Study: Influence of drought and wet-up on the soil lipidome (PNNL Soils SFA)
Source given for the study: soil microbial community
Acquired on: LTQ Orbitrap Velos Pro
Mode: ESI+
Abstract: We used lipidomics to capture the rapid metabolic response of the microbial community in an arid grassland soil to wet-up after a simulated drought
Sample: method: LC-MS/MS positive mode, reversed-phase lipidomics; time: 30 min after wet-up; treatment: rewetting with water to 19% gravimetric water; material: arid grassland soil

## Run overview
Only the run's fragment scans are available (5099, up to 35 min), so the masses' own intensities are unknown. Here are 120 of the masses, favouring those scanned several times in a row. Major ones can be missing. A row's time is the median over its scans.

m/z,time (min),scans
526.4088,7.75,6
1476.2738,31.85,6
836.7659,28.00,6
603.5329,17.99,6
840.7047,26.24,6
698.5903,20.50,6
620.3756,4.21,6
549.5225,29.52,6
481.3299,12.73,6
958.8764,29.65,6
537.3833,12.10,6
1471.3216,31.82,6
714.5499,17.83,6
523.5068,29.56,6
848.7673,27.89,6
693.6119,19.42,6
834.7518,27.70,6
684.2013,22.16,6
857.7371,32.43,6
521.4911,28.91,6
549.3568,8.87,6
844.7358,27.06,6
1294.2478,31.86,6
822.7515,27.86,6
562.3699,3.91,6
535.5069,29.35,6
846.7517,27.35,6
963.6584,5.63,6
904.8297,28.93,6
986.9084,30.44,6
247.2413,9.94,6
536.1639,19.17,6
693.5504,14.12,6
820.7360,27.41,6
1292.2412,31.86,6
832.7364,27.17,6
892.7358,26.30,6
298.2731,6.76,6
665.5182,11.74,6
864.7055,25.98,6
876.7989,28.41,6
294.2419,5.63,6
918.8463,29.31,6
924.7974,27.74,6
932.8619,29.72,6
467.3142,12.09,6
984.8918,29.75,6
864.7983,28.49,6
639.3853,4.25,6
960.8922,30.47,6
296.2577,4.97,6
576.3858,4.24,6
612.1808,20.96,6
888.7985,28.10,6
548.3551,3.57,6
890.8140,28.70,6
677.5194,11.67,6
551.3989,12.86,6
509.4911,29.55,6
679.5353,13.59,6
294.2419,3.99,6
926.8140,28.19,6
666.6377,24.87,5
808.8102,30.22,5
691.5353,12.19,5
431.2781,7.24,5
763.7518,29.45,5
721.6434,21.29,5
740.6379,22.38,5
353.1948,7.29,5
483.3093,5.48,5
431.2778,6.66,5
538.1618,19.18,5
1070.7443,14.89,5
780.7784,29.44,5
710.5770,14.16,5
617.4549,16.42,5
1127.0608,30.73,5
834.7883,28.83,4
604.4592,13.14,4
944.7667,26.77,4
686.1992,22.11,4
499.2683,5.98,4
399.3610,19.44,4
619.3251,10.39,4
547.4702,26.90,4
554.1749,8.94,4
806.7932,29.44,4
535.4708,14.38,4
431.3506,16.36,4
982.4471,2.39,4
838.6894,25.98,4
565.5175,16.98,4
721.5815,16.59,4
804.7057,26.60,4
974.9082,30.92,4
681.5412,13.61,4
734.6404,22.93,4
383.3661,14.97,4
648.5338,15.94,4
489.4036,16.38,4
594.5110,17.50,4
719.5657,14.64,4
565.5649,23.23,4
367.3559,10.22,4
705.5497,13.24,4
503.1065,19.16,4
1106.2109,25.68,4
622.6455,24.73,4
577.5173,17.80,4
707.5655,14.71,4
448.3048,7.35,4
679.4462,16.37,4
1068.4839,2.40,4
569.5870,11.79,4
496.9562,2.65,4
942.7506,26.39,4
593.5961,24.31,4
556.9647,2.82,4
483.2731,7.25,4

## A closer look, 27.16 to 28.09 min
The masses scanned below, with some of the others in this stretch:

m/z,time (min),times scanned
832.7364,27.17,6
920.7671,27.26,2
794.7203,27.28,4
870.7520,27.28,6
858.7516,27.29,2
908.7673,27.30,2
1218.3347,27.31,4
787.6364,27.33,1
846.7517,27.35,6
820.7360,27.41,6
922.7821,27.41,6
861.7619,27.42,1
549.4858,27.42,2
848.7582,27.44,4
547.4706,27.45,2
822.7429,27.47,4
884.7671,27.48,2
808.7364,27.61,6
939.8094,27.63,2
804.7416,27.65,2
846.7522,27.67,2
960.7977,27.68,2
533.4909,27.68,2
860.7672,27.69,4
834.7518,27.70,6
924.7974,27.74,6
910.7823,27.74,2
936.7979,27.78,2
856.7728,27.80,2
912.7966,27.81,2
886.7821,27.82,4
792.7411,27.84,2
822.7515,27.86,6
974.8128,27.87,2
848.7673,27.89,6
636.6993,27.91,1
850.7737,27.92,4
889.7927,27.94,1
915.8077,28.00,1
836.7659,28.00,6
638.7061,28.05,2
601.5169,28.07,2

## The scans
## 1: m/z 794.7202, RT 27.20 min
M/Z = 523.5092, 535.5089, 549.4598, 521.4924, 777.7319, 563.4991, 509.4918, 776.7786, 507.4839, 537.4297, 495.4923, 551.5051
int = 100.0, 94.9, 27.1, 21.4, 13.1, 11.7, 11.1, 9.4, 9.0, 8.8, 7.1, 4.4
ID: Best ion formula, uncertain: C49H96NO6+.
Peak assignments:
- 563.4991 C36H67O4+
- 535.5089 C35H67O3+
- 523.5092 C34H67O3+
- 521.4924 C34H65O3+
- 509.4918 C33H65O3+

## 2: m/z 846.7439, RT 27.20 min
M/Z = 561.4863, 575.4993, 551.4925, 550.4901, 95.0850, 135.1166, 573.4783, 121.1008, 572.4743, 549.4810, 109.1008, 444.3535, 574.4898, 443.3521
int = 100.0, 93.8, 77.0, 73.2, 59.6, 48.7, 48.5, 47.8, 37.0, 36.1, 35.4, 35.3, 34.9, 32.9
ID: Best ion formula, uncertain: C53H98NO6+.

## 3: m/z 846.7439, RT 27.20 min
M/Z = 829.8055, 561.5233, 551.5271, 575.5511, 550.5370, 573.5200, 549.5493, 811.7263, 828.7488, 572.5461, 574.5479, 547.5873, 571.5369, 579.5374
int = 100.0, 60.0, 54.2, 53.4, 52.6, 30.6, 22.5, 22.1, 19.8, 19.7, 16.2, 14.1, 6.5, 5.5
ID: Best ion formula, uncertain: C53H98NO6+. The selected precursor is its M+2 isotope peak.

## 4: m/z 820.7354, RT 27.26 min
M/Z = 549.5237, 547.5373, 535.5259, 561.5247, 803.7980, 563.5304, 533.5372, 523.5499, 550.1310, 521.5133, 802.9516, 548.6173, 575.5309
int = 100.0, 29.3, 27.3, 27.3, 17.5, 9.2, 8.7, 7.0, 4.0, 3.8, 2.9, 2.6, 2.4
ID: Ion C51H98NO6+, likely [M+NH4]+ of C51H94O6; structure open.
Peak assignments:
- 561.5247 C37H69O3+
- 549.5237 C36H69O3+

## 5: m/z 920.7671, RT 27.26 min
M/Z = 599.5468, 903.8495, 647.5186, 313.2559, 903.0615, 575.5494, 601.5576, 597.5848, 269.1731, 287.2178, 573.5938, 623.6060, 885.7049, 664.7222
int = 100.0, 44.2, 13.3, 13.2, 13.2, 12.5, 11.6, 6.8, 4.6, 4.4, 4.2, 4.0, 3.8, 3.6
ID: Best ion formula, uncertain: C59H102NO6+. Likely class: Glycerolipids.
Peak assignments:
- 601.5576 C43H71N+•
- 573.5938 C40H77O+
- 269.1731 C15H25O4+

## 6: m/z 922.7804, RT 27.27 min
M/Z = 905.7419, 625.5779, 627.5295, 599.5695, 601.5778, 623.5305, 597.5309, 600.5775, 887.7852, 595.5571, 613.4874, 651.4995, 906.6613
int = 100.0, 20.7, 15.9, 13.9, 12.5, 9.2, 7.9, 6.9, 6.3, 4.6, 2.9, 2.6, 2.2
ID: Best ion formula, uncertain: C59H104NO6+.

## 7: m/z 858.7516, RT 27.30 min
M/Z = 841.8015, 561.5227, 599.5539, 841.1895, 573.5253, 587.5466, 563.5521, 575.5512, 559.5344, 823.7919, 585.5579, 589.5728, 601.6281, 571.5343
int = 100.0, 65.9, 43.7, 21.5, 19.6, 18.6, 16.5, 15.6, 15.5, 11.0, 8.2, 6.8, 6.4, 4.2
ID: Best ion formula, uncertain: C54H100NO6+.

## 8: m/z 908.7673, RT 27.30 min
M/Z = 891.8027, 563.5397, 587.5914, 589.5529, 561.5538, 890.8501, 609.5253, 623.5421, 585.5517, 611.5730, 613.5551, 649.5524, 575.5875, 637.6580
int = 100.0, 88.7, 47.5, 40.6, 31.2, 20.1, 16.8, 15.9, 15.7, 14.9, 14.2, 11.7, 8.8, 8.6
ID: Best ion formula, uncertain: C58H102NO6+.

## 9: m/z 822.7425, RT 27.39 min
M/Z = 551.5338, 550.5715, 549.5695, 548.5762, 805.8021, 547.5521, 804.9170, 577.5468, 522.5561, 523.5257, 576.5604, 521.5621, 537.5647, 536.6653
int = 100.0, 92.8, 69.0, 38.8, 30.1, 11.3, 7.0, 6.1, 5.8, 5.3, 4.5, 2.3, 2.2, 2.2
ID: Best ion formula, uncertain: C51H98NO6+. The selected precursor is its M+2 isotope peak.

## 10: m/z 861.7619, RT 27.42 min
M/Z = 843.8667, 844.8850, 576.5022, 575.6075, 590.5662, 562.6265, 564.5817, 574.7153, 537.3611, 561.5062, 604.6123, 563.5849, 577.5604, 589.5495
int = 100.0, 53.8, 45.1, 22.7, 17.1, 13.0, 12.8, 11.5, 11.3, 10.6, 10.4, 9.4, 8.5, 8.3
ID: The ion is C53H101N2O6+. This ion alone may not settle the call.

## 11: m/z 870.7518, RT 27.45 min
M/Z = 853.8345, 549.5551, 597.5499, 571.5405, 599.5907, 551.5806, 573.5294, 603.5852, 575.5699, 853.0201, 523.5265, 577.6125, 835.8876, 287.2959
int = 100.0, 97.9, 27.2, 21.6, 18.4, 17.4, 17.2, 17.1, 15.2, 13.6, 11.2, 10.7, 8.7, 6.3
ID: Best ion formula, uncertain: C55H100NO6+.

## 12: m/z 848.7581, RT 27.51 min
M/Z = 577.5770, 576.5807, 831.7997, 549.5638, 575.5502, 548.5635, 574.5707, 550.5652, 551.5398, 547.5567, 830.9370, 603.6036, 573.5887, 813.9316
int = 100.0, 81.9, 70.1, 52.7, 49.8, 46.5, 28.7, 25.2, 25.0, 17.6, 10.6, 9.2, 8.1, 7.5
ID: Best ion formula, uncertain: C53H100NO6+. The selected precursor is its M+2 isotope peak.

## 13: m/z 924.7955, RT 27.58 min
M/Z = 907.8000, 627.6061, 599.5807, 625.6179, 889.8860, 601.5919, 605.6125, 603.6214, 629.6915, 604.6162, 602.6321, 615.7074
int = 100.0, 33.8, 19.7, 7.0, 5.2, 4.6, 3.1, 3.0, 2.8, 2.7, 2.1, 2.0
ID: The ion is C59H106NO6+. Likely class: Glycerolipids. A better scan would help confirm this.
Peak assignments:
- 907.8000 C59H105NO5+•
- 627.6061 C43H79O2+
- 601.5919 C41H77O2+

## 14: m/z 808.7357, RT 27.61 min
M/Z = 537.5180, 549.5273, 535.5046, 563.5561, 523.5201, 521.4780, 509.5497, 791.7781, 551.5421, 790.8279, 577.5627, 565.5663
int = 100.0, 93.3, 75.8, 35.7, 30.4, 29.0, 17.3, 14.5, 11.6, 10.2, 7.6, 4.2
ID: Best ion formula, uncertain: C50H98NO6+. A better scan would help confirm this.

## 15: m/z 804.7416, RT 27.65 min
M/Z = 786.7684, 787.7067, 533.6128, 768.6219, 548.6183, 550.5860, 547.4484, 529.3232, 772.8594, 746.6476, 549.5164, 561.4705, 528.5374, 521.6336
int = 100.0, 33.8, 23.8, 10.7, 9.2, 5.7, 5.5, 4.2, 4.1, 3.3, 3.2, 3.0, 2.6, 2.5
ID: Best ion formula, uncertain: C51H98NO5+.

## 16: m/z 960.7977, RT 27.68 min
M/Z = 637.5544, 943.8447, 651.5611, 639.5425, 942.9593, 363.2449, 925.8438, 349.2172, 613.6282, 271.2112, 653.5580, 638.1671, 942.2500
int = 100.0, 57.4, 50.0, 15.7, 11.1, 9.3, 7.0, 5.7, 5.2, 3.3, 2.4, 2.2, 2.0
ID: Ion C62H106NO6+, likely [M+NH4]+ of C62H102O6; structure open.

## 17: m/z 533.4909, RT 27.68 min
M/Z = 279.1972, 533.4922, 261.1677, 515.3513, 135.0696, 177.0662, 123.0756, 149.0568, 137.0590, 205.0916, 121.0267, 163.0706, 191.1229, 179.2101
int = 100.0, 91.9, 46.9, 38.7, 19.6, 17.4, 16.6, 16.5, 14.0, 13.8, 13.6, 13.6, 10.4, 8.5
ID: Best ion formula, uncertain: C35H65O3+. A better scan would help confirm this.

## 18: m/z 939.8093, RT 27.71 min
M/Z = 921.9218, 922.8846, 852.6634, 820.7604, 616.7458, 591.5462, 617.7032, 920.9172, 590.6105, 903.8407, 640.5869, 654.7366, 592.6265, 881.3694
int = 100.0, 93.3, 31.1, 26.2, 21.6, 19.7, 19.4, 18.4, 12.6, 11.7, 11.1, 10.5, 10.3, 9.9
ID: Best ion formula, uncertain: C59H107N2O6+. This ion alone may not settle the call.

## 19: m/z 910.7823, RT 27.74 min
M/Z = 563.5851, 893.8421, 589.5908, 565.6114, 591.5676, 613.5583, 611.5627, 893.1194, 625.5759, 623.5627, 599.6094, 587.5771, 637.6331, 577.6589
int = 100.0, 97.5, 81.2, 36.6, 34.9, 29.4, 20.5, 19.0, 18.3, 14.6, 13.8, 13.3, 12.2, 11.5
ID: Best ion formula, uncertain: C58H104NO6+.

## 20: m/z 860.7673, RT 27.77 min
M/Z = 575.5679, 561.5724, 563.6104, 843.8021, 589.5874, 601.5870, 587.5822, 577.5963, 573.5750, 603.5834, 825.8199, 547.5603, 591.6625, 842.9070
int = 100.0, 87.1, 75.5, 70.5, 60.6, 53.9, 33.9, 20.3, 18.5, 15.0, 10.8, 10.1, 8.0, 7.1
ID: Best ion formula, uncertain: C54H102NO6+.

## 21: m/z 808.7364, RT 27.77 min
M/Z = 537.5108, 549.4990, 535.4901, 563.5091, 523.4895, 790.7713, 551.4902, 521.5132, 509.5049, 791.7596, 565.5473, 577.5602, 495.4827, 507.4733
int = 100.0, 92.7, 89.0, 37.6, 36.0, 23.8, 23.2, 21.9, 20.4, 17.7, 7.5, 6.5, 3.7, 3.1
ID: Best ion formula, uncertain: C50H98NO6+.

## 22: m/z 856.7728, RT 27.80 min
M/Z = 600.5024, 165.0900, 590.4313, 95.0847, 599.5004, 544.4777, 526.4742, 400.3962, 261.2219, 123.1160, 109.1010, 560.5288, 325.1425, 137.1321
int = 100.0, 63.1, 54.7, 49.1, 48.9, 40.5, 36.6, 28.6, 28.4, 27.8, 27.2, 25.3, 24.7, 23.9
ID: Best ion formula, uncertain: C55H102NO5+. A better scan would help confirm this.

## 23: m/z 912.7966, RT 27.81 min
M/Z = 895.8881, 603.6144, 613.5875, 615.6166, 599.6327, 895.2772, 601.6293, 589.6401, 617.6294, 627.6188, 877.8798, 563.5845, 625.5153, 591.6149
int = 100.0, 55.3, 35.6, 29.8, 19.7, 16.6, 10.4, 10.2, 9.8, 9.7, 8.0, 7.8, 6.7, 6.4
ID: Best ion formula, uncertain: C58H106NO6+.

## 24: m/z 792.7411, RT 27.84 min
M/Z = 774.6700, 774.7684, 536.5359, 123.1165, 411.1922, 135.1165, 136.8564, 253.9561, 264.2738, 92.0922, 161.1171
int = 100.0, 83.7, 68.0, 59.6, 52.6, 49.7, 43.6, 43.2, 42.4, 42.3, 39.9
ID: Best ion formula, uncertain: C50H98NO5+.

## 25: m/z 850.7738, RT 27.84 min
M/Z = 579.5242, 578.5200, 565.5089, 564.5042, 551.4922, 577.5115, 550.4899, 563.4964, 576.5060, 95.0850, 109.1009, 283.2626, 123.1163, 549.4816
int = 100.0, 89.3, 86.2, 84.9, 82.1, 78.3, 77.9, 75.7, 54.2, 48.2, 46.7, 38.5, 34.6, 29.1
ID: The ion is C53H102NO6+. The selected precursor is its M+2 isotope peak.

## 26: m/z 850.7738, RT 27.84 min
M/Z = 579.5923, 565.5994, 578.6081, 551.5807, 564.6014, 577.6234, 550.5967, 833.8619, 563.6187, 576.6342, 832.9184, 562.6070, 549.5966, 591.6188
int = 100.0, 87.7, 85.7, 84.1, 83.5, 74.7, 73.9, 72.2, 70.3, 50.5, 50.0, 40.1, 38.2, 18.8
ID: Best ion formula, uncertain: C53H102NO6+. The selected precursor is its M+2 isotope peak.

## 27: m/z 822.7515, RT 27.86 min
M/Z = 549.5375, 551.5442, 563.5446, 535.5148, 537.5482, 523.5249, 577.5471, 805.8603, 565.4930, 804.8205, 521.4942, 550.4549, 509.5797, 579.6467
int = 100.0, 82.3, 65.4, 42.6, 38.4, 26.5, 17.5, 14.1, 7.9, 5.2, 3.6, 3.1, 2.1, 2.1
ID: Best ion formula, uncertain: C51H100NO6+.

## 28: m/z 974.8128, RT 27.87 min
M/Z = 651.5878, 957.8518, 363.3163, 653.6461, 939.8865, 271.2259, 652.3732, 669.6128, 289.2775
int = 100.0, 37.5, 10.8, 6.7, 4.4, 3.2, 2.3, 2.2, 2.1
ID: Ion C63H108NO6+, likely [M+NH4]+ of C63H104O6; structure open. Likely class: Glycerolipids.
Peak assignments:
- 651.5878 C41H79O5+

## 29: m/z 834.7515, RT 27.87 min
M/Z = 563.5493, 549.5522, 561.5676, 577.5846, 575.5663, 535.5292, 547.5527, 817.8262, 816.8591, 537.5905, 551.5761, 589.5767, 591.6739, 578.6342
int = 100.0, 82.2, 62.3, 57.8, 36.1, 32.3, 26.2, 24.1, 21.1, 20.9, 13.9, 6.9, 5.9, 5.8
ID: Best ion formula, uncertain: C52H100NO6+.

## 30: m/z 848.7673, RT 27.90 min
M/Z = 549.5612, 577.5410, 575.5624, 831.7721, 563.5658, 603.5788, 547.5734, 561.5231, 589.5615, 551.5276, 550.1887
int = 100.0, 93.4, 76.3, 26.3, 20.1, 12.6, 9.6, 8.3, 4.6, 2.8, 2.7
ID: Best ion formula, uncertain: C53H102NO6+.
Peak assignments:
- 561.5231 C37H69O3+
- 549.5612 C37H73O2+

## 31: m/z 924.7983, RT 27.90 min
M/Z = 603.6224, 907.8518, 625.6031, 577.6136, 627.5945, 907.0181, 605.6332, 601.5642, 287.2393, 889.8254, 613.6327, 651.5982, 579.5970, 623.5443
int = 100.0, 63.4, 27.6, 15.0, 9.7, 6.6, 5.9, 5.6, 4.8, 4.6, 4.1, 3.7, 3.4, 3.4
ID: Best ion formula, uncertain: C59H106NO6+. Much of the strong signal is not assigned to this ion.

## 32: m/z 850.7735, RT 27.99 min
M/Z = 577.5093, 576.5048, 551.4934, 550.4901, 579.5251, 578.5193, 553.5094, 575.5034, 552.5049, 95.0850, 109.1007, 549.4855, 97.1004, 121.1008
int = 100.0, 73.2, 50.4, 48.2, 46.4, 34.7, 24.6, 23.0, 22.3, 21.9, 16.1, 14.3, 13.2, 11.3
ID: The ion is C53H102NO6+. The selected precursor is its M+2 isotope peak.

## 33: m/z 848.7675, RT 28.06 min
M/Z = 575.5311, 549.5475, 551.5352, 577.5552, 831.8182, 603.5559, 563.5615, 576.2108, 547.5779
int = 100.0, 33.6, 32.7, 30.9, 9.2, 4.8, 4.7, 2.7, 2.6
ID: Best ion formula, uncertain: C53H102NO6+.

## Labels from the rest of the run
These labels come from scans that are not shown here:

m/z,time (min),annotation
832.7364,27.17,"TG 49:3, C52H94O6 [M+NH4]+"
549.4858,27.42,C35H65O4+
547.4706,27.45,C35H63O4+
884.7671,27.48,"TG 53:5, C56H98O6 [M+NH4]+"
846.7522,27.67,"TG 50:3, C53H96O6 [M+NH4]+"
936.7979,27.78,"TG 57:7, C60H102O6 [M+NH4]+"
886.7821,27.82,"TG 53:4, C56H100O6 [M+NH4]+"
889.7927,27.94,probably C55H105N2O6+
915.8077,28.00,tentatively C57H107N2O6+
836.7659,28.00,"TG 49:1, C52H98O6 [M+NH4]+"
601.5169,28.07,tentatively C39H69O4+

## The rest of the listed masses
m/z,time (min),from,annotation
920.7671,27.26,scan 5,tentatively C59H102NO6+
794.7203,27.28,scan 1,tentatively C49H96NO6+
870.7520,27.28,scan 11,tentatively C55H100NO6+
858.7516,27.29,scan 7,tentatively C54H100NO6+
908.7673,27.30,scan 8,tentatively C58H102NO6+
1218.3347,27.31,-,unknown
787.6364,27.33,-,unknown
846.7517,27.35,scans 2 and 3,perhaps an isotope peak of C53H98NO6+
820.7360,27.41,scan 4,probably C51H94O6 [M+NH4]+
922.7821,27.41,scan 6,tentatively C59H104NO6+
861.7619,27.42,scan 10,probably C53H101N2O6+
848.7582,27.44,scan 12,perhaps an isotope peak of C53H100NO6+
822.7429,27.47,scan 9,perhaps an isotope peak of C51H98NO6+
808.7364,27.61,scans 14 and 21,tentatively C50H98NO6+
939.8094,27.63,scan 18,tentatively C59H107N2O6+
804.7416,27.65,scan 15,tentatively C51H98NO5+
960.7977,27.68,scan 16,probably C62H102O6 [M+NH4]+
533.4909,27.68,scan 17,tentatively C35H65O3+
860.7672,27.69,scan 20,tentatively C54H102NO6+
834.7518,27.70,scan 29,tentatively C52H100NO6+
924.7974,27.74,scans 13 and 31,probably C59H106NO6+
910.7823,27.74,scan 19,tentatively C58H104NO6+
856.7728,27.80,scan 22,tentatively C55H102NO5+
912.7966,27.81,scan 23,tentatively C58H106NO6+
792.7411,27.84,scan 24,tentatively C50H98NO5+
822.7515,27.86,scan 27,tentatively C51H100NO6+
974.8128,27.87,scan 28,probably C63H104O6 [M+NH4]+
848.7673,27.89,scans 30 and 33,tentatively C53H102NO6+
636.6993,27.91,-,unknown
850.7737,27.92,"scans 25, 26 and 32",perhaps an isotope peak of C53H102NO6+
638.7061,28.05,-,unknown